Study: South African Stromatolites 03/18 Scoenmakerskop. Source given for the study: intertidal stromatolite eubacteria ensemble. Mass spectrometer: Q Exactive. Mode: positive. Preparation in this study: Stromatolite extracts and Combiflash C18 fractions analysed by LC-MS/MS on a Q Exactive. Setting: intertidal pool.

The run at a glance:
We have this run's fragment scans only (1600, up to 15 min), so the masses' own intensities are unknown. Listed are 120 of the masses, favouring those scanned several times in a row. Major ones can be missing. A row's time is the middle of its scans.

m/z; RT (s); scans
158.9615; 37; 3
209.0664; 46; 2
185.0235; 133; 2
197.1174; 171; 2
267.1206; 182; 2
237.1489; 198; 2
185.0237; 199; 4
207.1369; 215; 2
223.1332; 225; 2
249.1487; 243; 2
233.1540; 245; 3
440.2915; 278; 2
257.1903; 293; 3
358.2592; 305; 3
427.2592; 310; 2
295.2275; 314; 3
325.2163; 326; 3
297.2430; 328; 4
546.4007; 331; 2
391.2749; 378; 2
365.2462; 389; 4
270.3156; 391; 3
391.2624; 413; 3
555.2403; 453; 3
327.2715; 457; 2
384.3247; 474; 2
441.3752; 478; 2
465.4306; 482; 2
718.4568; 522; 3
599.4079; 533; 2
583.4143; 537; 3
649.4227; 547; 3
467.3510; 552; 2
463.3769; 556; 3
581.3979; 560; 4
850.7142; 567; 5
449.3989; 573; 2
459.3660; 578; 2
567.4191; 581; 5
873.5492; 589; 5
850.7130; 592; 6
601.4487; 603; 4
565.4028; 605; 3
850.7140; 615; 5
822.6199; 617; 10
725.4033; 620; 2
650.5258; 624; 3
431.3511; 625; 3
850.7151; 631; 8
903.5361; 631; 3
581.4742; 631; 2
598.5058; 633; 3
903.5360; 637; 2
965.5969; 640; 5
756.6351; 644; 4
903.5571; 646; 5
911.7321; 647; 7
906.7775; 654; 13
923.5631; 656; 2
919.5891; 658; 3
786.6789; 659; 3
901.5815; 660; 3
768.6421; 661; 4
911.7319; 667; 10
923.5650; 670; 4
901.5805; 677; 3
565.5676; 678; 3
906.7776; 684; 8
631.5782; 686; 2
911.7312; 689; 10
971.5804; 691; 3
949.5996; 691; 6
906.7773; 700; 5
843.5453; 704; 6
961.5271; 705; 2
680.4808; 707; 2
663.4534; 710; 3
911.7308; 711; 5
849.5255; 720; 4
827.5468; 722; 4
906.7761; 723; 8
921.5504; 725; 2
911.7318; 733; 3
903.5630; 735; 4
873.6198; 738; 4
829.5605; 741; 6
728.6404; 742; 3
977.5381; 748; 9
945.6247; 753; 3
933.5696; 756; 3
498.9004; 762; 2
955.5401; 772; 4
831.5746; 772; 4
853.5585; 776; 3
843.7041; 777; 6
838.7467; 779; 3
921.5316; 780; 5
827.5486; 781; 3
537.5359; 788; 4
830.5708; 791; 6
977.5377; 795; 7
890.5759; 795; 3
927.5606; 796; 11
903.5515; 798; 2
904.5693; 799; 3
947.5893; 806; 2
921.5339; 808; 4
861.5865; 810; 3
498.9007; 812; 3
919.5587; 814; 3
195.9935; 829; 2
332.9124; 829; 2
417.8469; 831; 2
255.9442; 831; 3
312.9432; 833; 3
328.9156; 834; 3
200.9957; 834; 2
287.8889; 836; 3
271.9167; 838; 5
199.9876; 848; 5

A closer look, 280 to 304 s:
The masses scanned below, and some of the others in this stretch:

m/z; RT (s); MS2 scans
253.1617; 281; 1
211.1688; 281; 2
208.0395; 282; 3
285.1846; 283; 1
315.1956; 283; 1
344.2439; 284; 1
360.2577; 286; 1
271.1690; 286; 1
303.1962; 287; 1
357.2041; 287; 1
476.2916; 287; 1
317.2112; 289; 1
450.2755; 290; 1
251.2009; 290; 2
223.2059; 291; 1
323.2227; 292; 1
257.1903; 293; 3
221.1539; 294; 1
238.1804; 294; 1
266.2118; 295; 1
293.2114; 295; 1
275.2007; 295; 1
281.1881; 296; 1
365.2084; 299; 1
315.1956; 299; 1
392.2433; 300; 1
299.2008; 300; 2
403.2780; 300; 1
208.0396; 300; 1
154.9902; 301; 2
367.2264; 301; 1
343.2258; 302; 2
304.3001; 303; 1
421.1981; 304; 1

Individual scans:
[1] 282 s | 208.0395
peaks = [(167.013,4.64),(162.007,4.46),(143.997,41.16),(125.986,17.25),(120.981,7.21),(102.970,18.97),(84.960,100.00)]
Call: Reads as calcium adduct ion (CaC7H10N3O2+). (p = 0.80)

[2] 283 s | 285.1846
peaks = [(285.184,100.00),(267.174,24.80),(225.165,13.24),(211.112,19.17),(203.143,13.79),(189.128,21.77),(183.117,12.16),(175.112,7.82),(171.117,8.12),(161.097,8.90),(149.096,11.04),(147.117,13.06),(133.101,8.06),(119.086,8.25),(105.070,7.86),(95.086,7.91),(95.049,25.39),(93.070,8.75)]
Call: The ion is C19H25O2+. (p = 0.99).
Peak formulas, by exact mass: 285.184 = C19H25O2+ precursor; 267.174 = C19H23O+ (loss of H2O); 225.165 = C17H21+ (loss of C2H4O2); 211.112 = C15H15O+ (loss of C4H10O); 203.143 = C14H19O+ (loss of C5H6O); 189.128 = C13H17O+ (loss of C6H8O); 183.117 = C14H15+; 175.112 = C12H15O+; 171.117 = C13H15+; 161.097 = C11H13O+; 149.096 = C10H13O+; 147.117 = C11H15+; 133.101 = C10H13+; 119.086 = C9H11+; 105.070 = C8H9+; 95.086 = C7H11+; 95.049 = C6H7O+; 93.070 = C7H9+

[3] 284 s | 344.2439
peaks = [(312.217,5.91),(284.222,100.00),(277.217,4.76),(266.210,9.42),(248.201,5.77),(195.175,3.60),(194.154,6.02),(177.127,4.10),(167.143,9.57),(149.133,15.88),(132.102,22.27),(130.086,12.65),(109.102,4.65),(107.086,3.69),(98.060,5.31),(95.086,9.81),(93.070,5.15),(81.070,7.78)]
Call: Ion C18H34NO5+, likely [M+H]+ of C18H33NO5; structure open. (p = 0.92).
Peak formulas, by exact mass: 312.217 = C17H30NO4+ (loss of CH4O); 284.222 = C16H30NO3+ (loss of C2H4O2); 248.201 = C16H26NO+; 194.154 = C12H20NO+; 177.127 = C12H17O+; 167.143 = C11H19O+; 149.133 = C11H17+; 132.102 = C6H14NO2+; 130.086 = C6H12NO2+; 109.102 = C8H13+; 98.060 = C5H8NO+; 95.086 = C7H11+; 93.070 = C7H9+; 81.070 = C6H9+

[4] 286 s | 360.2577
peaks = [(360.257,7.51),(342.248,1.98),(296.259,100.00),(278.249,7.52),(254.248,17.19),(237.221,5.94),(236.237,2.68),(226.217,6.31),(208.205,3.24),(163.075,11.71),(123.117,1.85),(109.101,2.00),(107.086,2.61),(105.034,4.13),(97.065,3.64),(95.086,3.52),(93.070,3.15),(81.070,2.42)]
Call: Formula candidates: C19H38NO3S+, score 0.89. If right, neutral C19H37NO3S, [M+H]+. Assuming C19H38NO3S+: assigned product ions: 296.259 C18H34NO2+, 278.249 C18H32NO+, 254.248 C16H32NO+, 237.221 C16H29O+, 226.217 C14H28NO+, 163.075 C10H11O2+, 105.034 C7H5O+.

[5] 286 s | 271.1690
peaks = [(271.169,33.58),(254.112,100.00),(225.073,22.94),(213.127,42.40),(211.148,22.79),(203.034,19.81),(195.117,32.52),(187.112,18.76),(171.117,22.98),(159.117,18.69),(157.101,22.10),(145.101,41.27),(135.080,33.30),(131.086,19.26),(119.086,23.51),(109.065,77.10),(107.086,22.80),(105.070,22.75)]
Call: The ion is C18H23O2+. (p = 1.00).
Peak formulas, by exact mass: 271.169 = C18H23O2+ precursor; 213.127 = C15H17O+ (loss of C3H6O); 211.148 = C16H19+ (loss of C2H4O2); 195.117 = C15H15+ (loss of C3H8O2); 187.112 = C13H15O+ (loss of C5H8O); 171.117 = C13H15+; 159.117 = C12H15+; 157.101 = C12H13+; 145.101 = C11H13+; 135.080 = C9H11O+; 131.086 = C10H11+; 119.086 = C9H11+; 109.065 = C7H9O+; 107.086 = C8H11+; 105.070 = C8H9+

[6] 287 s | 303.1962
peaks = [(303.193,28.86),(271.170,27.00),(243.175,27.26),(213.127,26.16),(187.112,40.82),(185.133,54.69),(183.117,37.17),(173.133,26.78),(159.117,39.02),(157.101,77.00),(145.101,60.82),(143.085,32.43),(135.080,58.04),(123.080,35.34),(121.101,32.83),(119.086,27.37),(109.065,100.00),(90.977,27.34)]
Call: The ion is C19H27O3+. (p = 1.00).
Peak formulas, by exact mass: 303.193 = C19H27O3+ precursor; 271.170 = C18H23O2+ (loss of CH4O); 243.175 = C17H23O+ (loss of C2H4O2); 213.127 = C15H17O+ (loss of C4H10O2); 187.112 = C13H15O+; 185.133 = C14H17+; 183.117 = C14H15+; 173.133 = C13H17+; 159.117 = C12H15+; 157.101 = C12H13+; 145.101 = C11H13+; 143.085 = C11H11+; 135.080 = C9H11O+; 123.080 = C8H11O+; 121.101 = C9H13+; 119.086 = C9H11+; 109.065 = C7H9O+

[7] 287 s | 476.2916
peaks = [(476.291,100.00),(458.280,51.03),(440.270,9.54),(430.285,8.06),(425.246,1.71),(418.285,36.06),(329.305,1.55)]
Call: Best ion formula, uncertain: C29H38N3O3+. (p = 0.71).
Peak formulas, by exact mass: 476.291 = C29H38N3O3+ precursor; 458.280 = C29H36N3O2+ (loss of H2O); 440.270 = C29H34N3O+ (loss of 2 H2O); 430.285 = C28H36N3O+ (loss of CH2O2); 418.285 = C27H36N3O+ (loss of C2H2O2)

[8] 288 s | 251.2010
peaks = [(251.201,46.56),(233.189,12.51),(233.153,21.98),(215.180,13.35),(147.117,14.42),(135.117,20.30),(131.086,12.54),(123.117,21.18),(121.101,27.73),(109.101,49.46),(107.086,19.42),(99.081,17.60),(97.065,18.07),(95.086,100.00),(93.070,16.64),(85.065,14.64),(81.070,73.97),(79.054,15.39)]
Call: The ion is C16H27O2+. (p = 1.00).
Peak formulas, by exact mass: 251.201 = C16H27O2+ precursor; 233.189 = C16H25O+ (loss of H2O); 215.180 = C16H23+ (loss of 2 H2O); 147.117 = C11H15+; 135.117 = C10H15+; 131.086 = C10H11+; 123.117 = C9H15+; 121.101 = C9H13+; 109.101 = C8H13+; 107.086 = C8H11+; 99.081 = C6H11O+; 97.065 = C6H9O+; 95.086 = C7H11+; 93.070 = C7H9+; 85.065 = C5H9O+; 81.070 = C6H9+; 79.054 = C6H7+

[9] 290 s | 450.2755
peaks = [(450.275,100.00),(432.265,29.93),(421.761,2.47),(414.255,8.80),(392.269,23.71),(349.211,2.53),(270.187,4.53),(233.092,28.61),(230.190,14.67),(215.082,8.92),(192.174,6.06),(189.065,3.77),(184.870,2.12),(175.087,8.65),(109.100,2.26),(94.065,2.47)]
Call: Ion C27H36N3O3+, likely [M+H]+ of C27H35N3O3; structure open. (p = 0.71).
Peak formulas, by exact mass: 450.275 = C27H36N3O3+ precursor; 432.265 = C27H34N3O2+ (loss of H2O); 414.255 = C27H32N3O+ (loss of 2 H2O); 392.269 = C25H34N3O+ (loss of C2H2O2); 270.187 = C18H24NO+; 233.092 = C12H13N2O3+; 230.190 = C16H24N+; 215.082 = C12H11N2O2+; 192.174 = C13H22N+; 189.065 = C10H9N2O2+; 175.087 = C10H11N2O+; 94.065 = C6H8N+

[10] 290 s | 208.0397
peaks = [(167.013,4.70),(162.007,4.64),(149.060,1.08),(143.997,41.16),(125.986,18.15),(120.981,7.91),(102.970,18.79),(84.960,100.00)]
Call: Reads as calcium adduct ion (CaC7H10N3O2+). (p = 0.80)

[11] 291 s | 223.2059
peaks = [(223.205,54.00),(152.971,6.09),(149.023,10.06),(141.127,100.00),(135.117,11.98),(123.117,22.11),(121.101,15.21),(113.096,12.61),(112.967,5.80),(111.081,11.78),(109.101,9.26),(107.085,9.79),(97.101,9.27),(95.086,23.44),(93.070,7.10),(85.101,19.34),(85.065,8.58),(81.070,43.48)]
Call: The ion is C15H27O+. (p = 1.00).
Peak formulas, by exact mass: 223.205 = C15H27O+ precursor; 141.127 = C9H17O+ (loss of C6H10); 135.117 = C10H15+ (loss of C5H12O); 123.117 = C9H15+; 121.101 = C9H13+; 113.096 = C7H13O+; 111.081 = C7H11O+; 109.101 = C8H13+; 107.085 = C8H11+; 97.101 = C7H13+; 95.086 = C7H11+; 93.070 = C7H9+; 85.101 = C6H13+; 85.065 = C5H9O+; 81.070 = C6H9+

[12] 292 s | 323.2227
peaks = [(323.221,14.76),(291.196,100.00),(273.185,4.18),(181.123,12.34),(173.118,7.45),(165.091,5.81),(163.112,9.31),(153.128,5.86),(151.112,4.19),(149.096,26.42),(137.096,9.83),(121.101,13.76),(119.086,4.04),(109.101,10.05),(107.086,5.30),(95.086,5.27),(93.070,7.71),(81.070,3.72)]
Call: Tentatively the lipid FA 18:4;O2 methyl ester (C19H30O4, [M+H]+). (p = 0.55).
Peak formulas, by exact mass: 323.221 = C19H31O4+ precursor; 291.196 = C18H27O3+ (loss of CH4O); 273.185 = C18H25O2+; 181.123 = C11H17O2+; 173.118 = C9H17O3+; 165.091 = C10H13O2+; 163.112 = C11H15O+; 153.128 = C10H17O+; 151.112 = C10H15O+; 149.096 = C10H13O+; 137.096 = C9H13O+; 121.101 = C9H13+; 119.086 = C9H11+; 109.101 = C8H13+; 107.086 = C8H11+; 95.086 = C7H11+; 93.070 = C7H9+

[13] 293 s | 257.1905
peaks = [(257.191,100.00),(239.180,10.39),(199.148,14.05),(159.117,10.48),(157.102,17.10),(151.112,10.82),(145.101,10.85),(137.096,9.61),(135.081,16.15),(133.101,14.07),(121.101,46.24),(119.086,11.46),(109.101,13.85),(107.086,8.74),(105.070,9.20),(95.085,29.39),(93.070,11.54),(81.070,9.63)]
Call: The ion is C18H25O+. (p = 1.00). Likely class: Prenol lipids.
Peak formulas, by exact mass: 257.191 = C18H25O+ precursor; 239.180 = C18H23+ (loss of H2O); 199.148 = C15H19+ (loss of C3H6O); 159.117 = C12H15+ (loss of C6H10O); 157.102 = C12H13+; 151.112 = C10H15O+; 145.101 = C11H13+; 137.096 = C9H13O+; 135.081 = C9H11O+; 133.101 = C10H13+; 121.101 = C9H13+; 119.086 = C9H11+; 109.101 = C8H13+; 107.086 = C8H11+; 105.070 = C8H9+; 95.085 = C7H11+; 93.070 = C7H9+; 81.070 = C6H9+

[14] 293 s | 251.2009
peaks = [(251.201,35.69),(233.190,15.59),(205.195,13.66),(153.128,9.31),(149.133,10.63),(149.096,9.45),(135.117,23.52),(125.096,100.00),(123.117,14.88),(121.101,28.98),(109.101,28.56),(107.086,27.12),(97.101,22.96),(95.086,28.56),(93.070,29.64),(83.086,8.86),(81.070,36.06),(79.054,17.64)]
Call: The ion is C16H27O2+. (p = 1.00).
Peak formulas, by exact mass: 251.201 = C16H27O2+ precursor; 233.190 = C16H25O+ (loss of H2O); 205.195 = C15H25+ (loss of CH2O2); 153.128 = C10H17O+ (loss of C6H10O); 149.133 = C11H17+; 149.096 = C10H13O+; 135.117 = C10H15+; 125.096 = C8H13O+; 123.117 = C9H15+; 121.101 = C9H13+; 109.101 = C8H13+; 107.086 = C8H11+; 97.101 = C7H13+; 95.086 = C7H11+; 93.070 = C7H9+; 83.086 = C6H11+; 81.070 = C6H9+; 79.054 = C6H7+

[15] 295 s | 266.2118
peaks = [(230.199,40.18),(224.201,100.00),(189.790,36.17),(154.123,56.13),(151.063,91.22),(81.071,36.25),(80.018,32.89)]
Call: Best ion formula, uncertain: C16H28NO2+.

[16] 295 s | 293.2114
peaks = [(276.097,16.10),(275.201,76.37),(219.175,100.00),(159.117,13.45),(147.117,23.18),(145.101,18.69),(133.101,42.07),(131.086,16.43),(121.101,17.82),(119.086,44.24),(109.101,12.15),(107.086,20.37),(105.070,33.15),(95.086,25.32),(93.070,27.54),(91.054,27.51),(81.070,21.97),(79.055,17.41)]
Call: The ion is C18H29O3+. (p = 1.00).
Peak formulas, by exact mass: 275.201 = C18H27O2+ (loss of H2O); 219.175 = C15H23O+ (loss of C3H6O2); 159.117 = C12H15+; 147.117 = C11H15+; 145.101 = C11H13+; 133.101 = C10H13+; 131.086 = C10H11+; 121.101 = C9H13+; 119.086 = C9H11+; 109.101 = C8H13+; 107.086 = C8H11+; 105.070 = C8H9+; 95.086 = C7H11+; 93.070 = C7H9+; 91.054 = C7H7+; 81.070 = C6H9+; 79.055 = C6H7+

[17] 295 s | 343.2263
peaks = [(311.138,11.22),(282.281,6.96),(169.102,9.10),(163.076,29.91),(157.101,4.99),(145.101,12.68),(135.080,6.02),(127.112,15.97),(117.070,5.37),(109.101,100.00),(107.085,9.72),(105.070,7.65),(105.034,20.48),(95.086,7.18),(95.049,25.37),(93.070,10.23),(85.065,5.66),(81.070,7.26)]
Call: Formula candidates: C22H31O3+, score 0.68. Assuming C22H31O3+: assigned ions: 169.102 C13H13+, 163.076 C10H11O2+, 157.101 C12H13+, 145.101 C11H13+, 135.080 C9H11O+, 127.112 C8H15O+, 117.070 C9H9+, 109.101 C8H13+, 107.085 C8H11+, 105.070 C8H9+, 105.034 C7H5O+, 95.086 C7H11+, 95.049 C6H7O+, 93.070 C7H9+, 85.065 C5H9O+, 81.070 C6H9+.

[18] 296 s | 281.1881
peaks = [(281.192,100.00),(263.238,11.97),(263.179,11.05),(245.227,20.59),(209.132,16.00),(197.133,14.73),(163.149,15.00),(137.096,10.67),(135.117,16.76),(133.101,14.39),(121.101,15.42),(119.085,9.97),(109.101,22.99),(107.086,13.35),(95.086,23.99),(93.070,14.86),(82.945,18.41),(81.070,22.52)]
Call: Losses from the precursor: H2O to 263.179. Fragments with one fitting formula: 163.149 C12H19+, 137.096 C9H13O+, 135.117 C10H15+, 133.101 C10H13+, 121.101 C9H13+, 119.085 C9H11+, 109.101 C8H13+, 107.086 C8H11+, 95.086 C7H11+, 93.070 C7H9+, 81.070 C6H9+. Formula candidates: C13H30O4P+, score 0.26.

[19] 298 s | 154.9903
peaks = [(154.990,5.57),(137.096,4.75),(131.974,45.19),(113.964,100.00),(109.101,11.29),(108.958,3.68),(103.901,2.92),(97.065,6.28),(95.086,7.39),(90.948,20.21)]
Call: Reads as iron adduct ion (FeC4H7N2O+). (p = 0.92)

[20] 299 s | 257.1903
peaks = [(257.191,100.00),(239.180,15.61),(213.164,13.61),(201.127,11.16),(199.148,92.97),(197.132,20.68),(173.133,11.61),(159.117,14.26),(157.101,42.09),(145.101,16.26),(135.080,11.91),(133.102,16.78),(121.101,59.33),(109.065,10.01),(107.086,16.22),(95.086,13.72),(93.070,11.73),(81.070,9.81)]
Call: The ion is C18H25O+. (p = 1.00). Likely class: Prenol lipids.
Peak formulas, by exact mass: 257.191 = C18H25O+ precursor; 239.180 = C18H23+ (loss of H2O); 213.164 = C16H21+ (loss of C2H4O); 201.127 = C14H17O+ (loss of C4H8); 199.148 = C15H19+ (loss of C3H6O); 197.132 = C15H17+ (loss of C3H8O); 173.133 = C13H17+ (loss of C5H8O); 159.117 = C12H15+ (loss of C6H10O); 157.101 = C12H13+; 145.101 = C11H13+; 135.080 = C9H11O+; 133.102 = C10H13+; 121.101 = C9H13+; 109.065 = C7H9O+; 107.086 = C8H11+; 95.086 = C7H11+; 93.070 = C7H9+; 81.070 = C6H9+

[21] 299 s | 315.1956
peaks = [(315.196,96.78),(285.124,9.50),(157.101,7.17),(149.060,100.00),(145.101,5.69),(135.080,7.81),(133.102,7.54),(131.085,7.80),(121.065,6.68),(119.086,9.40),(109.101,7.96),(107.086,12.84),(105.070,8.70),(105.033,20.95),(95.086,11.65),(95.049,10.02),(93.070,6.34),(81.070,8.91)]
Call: The ion is C20H27O3+. (p = 1.00).
Peak formulas, by exact mass: 315.196 = C20H27O3+ precursor; 157.101 = C12H13+; 149.060 = C9H9O2+; 145.101 = C11H13+; 135.080 = C9H11O+; 133.102 = C10H13+; 131.085 = C10H11+; 121.065 = C8H9O+; 119.086 = C9H11+; 109.101 = C8H13+; 107.086 = C8H11+; 105.070 = C8H9+; 105.033 = C7H5O+; 95.086 = C7H11+; 95.049 = C6H7O+; 93.070 = C7H9+; 81.070 = C6H9+

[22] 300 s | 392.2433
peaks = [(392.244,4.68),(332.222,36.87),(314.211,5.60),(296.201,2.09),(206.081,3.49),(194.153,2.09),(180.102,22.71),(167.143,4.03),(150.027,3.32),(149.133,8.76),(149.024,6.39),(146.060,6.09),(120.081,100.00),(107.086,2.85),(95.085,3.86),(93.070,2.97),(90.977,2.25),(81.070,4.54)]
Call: Ion C22H34NO5+, likely [M+H]+ of C22H33NO5; structure open. (p = 0.95). Likely class: Carboxylic acids and derivatives.
Peak formulas, by exact mass: 392.244 = C22H34NO5+ precursor; 332.222 = C20H30NO3+ (loss of C2H4O2); 314.211 = C20H28NO2+ (loss of C2H6O3); 180.102 = C10H14NO2+; 167.143 = C11H19O+; 149.133 = C11H17+; 149.024 = C8H5O3+; 146.060 = C9H8NO+; 120.081 = C8H10N+; 81.070 = C6H9+

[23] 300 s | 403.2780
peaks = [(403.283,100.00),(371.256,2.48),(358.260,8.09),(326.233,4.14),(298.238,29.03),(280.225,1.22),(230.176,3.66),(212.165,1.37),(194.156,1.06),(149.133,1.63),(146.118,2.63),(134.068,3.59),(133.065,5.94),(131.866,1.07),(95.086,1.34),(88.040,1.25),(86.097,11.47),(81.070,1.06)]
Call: Fragments with one fitting formula: 149.133 C11H17+, 146.118 C7H16NO2+, 86.097 C5H12N+.

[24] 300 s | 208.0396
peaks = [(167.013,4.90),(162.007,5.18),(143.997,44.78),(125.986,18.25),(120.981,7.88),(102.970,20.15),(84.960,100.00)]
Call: Reads as calcium adduct ion (CaC7H10N3O2+). (p = 0.80)

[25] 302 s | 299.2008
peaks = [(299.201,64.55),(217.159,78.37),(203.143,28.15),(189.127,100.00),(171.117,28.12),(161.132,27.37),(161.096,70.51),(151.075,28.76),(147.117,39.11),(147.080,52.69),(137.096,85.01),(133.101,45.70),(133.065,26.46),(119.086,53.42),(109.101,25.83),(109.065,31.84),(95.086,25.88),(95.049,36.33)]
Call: The ion is C20H27O2+. (p = 1.00).
Peak formulas, by exact mass: 299.201 = C20H27O2+ precursor; 217.159 = C15H21O+ (loss of C5H6O); 203.143 = C14H19O+ (loss of C6H8O); 189.127 = C13H17O+; 171.117 = C13H15+; 161.132 = C12H17+; 161.096 = C11H13O+; 151.075 = C9H11O2+; 147.117 = C11H15+; 147.080 = C10H11O+; 137.096 = C9H13O+; 133.101 = C10H13+; 133.065 = C9H9O+; 119.086 = C9H11+; 109.101 = C8H13+; 109.065 = C7H9O+; 95.086 = C7H11+; 95.049 = C6H7O+

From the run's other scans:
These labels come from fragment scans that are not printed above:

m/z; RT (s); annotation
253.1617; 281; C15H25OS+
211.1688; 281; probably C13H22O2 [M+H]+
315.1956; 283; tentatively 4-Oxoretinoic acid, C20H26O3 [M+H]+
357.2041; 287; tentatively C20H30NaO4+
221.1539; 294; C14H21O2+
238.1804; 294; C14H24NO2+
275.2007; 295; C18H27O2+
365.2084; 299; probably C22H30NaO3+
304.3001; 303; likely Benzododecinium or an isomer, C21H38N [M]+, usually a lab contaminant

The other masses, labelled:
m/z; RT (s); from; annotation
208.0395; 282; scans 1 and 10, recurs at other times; probably a calcium adduct ion (perhaps background, or a peak's tail)
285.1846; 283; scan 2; C19H25O2+
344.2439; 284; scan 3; probably C18H33NO5 [M+H]+
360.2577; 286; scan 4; not assigned
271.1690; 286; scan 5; C18H23O2+
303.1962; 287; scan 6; C19H27O3+
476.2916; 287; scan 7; tentatively C29H38N3O3+
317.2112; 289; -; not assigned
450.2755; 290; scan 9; probably C27H35N3O3 [M+H]+
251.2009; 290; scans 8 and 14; C16H27O2+
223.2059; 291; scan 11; C15H27O+
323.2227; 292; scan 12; tentatively FA 18:4;O2 methyl ester, C19H30O4 [M+H]+
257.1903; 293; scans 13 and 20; C18H25O+
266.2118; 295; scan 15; tentatively C16H28NO2+
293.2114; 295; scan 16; C18H29O3+
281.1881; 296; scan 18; not assigned
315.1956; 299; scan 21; C20H27O3+
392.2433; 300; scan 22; probably C22H33NO5 [M+H]+
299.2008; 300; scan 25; C20H27O2+
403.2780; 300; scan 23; not assigned
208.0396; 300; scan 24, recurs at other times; probably a calcium adduct ion (perhaps background, or a peak's tail)
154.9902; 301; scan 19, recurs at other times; probably an iron adduct ion (perhaps background, or a peak's tail)
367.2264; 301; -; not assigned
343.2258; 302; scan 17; not assigned
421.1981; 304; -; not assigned